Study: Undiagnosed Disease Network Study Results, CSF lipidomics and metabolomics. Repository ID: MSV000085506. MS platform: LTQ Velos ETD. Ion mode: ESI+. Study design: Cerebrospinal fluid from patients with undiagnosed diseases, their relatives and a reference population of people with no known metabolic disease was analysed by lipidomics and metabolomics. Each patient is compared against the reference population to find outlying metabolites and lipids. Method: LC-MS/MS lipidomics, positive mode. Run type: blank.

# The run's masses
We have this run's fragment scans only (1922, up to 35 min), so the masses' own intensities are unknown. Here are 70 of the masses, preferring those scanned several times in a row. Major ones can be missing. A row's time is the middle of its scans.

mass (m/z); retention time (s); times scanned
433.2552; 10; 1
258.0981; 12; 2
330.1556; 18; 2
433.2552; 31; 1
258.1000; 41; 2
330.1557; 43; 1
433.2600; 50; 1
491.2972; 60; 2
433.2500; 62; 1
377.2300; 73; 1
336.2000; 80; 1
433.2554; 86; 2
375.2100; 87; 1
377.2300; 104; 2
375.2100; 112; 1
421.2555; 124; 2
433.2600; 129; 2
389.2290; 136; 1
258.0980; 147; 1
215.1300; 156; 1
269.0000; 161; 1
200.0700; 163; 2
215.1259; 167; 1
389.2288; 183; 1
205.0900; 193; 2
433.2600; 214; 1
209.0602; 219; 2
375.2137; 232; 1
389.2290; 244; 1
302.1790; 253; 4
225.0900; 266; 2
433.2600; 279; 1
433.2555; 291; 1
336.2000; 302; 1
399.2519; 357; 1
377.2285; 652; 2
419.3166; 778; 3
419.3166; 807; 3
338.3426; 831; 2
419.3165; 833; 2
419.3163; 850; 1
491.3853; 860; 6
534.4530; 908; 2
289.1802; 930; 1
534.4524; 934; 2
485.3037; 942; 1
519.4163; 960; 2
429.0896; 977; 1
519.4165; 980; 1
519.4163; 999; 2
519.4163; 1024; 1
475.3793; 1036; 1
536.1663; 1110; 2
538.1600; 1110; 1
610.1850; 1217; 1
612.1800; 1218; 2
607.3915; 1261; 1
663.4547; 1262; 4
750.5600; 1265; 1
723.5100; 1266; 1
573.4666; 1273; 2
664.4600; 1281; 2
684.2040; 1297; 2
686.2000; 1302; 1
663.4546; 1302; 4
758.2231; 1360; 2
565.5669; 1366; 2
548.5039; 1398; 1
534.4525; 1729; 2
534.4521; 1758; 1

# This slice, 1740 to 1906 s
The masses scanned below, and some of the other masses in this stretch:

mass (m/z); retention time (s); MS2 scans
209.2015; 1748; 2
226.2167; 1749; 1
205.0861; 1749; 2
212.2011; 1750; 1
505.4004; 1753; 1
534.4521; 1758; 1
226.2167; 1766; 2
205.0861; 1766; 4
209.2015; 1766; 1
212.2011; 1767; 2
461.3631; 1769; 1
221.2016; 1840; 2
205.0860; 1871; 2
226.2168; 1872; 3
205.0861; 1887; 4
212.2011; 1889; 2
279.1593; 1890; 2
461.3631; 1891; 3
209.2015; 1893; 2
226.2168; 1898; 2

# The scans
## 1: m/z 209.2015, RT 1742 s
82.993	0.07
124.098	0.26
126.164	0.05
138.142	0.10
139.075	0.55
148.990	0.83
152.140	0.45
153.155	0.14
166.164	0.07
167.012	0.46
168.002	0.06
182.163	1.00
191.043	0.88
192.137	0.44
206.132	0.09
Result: Ion formula probably C13H25N2+. This scan alone may not settle the call.

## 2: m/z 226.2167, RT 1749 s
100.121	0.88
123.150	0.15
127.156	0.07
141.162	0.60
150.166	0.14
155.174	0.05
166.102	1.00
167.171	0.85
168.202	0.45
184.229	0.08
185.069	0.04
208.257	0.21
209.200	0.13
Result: Ion formula probably C14H28NO+. This scan alone may not settle the call. Much of the strong signal is not assigned to this ion.

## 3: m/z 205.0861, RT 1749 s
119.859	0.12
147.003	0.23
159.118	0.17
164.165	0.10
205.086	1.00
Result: Ion formula probably C12H13O3+. This scan alone may not settle the call.

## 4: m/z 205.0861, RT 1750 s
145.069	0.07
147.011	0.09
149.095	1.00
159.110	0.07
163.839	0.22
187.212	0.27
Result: Ion formula probably C12H13O3+.
Fragment ions: 149.095 = C10H13O+ (C2O2 lost)
Candidates for C12H12O3 [M+H]+, with the chance of each: 4-ethyl-7-methoxycoumarin, CCc1cc(=O)oc2cc(OC)ccc12, p=14% | 7-methoxy-6,8-dimethylchromen-2-one, COc1c(C)cc2ccc(=O)oc2c1C, p=7% | Cc1c2c(c(C=O)c3c1CCO3)OCC2, p=3% | not listed, p=76%

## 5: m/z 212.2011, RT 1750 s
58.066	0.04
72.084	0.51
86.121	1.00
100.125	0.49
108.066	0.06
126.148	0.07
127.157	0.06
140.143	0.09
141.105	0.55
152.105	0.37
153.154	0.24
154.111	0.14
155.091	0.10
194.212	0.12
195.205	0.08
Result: Ion formula probably C13H26NO+. Much of the strong signal is not assigned to this ion.

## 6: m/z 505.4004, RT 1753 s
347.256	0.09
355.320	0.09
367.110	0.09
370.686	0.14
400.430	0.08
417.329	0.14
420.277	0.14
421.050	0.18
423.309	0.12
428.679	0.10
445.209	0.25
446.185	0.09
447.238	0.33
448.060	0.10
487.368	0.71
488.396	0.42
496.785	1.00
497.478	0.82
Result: Ion formula probably C30H53N2O4+. This scan alone may not settle the call.

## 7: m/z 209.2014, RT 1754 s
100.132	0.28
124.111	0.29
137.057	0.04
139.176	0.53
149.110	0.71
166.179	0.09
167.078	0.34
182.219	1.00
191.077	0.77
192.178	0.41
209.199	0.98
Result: Ion formula probably C13H25N2+. This scan alone may not settle the call.

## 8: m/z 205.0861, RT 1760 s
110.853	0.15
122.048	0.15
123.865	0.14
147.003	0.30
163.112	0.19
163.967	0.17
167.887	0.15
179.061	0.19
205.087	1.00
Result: Ion formula probably C12H13O3+. This scan alone may not settle the call.

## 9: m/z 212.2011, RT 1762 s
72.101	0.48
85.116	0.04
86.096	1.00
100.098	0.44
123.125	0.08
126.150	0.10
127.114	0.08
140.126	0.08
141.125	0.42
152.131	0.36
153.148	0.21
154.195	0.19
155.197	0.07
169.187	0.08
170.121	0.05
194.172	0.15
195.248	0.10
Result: Likely formula C13H25NO ([M+H]+, ion C13H26NO+). Much of the strong signal is not assigned to this ion.

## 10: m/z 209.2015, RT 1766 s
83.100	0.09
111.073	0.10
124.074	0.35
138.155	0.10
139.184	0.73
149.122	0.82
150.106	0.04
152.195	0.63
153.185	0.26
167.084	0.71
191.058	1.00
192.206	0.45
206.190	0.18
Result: Ion formula probably C13H25N2+. This scan alone may not settle the call.

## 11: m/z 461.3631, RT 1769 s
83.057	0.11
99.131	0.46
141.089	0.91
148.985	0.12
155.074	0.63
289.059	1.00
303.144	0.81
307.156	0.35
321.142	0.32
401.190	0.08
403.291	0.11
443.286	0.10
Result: Ion formula probably C29H49O4+. This ion alone may not settle the call. Much of the strong signal is not assigned to this ion.

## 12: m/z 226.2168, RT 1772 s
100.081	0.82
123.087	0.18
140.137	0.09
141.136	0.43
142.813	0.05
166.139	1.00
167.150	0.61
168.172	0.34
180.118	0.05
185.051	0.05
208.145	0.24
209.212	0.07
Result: Ion formula probably C14H28NO+. This scan alone may not settle the call. Much of the strong signal is not assigned to this ion.

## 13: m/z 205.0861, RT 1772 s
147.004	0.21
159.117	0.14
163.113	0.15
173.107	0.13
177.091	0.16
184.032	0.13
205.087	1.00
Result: Composition C12H13O3+; not identified further. This scan alone may not settle the call.

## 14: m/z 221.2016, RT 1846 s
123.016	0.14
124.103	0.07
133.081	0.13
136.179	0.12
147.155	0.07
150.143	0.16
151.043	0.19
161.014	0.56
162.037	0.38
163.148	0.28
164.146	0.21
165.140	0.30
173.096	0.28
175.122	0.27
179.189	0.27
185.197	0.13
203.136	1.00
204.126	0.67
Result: Precursor loses C4H8 to 165.140. Small ions: 165.140 C10H17N2+, 163.148 C12H19+. No confident formula. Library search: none.

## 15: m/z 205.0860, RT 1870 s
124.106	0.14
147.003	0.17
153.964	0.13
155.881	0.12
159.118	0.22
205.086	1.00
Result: Ion formula probably C12H13O3+. This scan alone may not settle the call.

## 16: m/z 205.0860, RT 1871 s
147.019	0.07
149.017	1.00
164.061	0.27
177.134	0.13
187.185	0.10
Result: Ion formula probably C12H13O3+. This scan alone may not settle the call. Much of the strong signal is not assigned to this ion.

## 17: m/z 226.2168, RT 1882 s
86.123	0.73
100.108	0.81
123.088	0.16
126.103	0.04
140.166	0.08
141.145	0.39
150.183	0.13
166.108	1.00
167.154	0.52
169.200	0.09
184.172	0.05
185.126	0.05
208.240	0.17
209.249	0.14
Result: Ion formula probably C14H28NO+. This scan alone may not settle the call. Much of the strong signal is not assigned to this ion.

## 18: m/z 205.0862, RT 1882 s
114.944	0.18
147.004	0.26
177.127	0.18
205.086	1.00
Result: Ion formula probably C12H13O3+. This scan alone may not settle the call.

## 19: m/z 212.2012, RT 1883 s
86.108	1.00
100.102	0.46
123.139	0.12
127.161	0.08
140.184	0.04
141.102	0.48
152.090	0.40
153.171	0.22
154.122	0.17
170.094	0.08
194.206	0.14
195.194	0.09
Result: Ion formula probably C13H26NO+.

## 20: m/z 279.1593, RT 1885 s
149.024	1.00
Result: Likely formula C16H22O4 ([M+H]+, ion C16H23O4+). Likely class: Benzene and substituted derivatives.
Fragment ions: 149.024 = C8H5O3+
Candidates for C16H22O4 [M+H]+, with the chance of each: Dibutyl phthalate, CCCCOC(=O)c1ccccc1C(=O)OCCCC, p=25% | Diisobutyl phthalate, CC(C)COC(=O)c1ccccc1C(=O)OCC(C)C, p=4% | Octyl hydrogen phthalate, CCCCCCCCOC(=O)c1ccccc1C(=O)O, p=4% | not listed, p=67%

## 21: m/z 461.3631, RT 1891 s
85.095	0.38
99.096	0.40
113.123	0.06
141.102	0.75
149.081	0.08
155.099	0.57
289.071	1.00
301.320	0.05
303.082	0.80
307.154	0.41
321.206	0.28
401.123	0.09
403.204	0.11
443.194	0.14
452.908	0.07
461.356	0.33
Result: Ion formula probably C29H49O4+. This ion alone may not settle the call. Much of the strong signal is not assigned to this ion.

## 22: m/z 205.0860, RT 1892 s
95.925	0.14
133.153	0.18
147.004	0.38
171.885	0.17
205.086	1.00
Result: Composition C12H13O3+; not identified further. This scan alone may not settle the call.

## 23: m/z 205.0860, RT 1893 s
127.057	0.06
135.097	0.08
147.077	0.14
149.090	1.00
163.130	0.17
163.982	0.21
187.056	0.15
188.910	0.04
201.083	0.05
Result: Ion formula probably C12H13O3+. This scan alone may not settle the call. Much of the strong signal is not assigned to this ion.

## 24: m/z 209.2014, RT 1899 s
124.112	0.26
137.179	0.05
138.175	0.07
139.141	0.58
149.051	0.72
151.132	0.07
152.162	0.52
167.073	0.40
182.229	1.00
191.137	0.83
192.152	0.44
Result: Ion formula probably C13H25N2+. This scan alone may not settle the call. Much of the strong signal is not assigned to this ion.

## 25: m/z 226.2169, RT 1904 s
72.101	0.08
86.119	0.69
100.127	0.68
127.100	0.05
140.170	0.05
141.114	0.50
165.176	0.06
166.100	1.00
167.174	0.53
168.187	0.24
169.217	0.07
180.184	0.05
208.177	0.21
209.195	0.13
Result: Ion formula probably C14H28NO+. This scan alone may not settle the call. Much of the strong signal is not assigned to this ion.

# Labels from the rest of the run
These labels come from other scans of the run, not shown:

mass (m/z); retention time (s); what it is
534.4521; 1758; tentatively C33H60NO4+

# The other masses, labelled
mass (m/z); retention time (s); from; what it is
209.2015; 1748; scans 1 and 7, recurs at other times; tentatively C13H25N2+ (perhaps background, or a peak's tail)
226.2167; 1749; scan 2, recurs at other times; tentatively C14H28NO+ (the spectrum may be mixed) (perhaps background, or a peak's tail)
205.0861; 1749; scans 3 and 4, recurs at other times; tentatively C12H13O3+ (perhaps background, or a peak's tail)
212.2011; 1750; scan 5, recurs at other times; tentatively C13H26NO+ (the spectrum may be mixed) (perhaps background, or a peak's tail)
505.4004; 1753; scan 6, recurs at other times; tentatively C30H53N2O4+ (perhaps background, or a peak's tail)
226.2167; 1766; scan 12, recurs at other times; tentatively C14H28NO+ (the spectrum may be mixed) (perhaps background, or a peak's tail)
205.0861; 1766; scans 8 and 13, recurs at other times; tentatively C12H13O3+ (perhaps background, or a peak's tail)
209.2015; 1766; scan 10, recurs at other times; tentatively C13H25N2+ (perhaps background, or a peak's tail)
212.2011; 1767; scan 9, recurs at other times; probably C13H25NO [M+H]+ (the spectrum may be mixed) (perhaps background, or a peak's tail)
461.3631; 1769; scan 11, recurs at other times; tentatively C29H49O4+ (the spectrum may be mixed) (perhaps background, or a peak's tail)
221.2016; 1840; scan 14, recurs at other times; unknown (perhaps background, or a peak's tail)
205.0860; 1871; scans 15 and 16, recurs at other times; tentatively C12H13O3+ (perhaps background, or a peak's tail)
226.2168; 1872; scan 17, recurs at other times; tentatively C14H28NO+ (the spectrum may be mixed) (perhaps background, or a peak's tail)
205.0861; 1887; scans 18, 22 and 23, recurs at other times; tentatively C12H13O3+ (perhaps background, or a peak's tail)
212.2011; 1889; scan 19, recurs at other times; tentatively C13H26NO+ (perhaps background, or a peak's tail)
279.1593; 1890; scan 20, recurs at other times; probably C16H22O4 [M+H]+ (perhaps background, or a peak's tail)
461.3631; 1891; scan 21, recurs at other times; tentatively C29H49O4+ (the spectrum may be mixed) (perhaps background, or a peak's tail)
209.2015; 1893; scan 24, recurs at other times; tentatively C13H25N2+ (the spectrum may be mixed) (perhaps background, or a peak's tail)
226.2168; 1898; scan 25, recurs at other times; tentatively C14H28NO+ (the spectrum may be mixed) (perhaps background, or a peak's tail)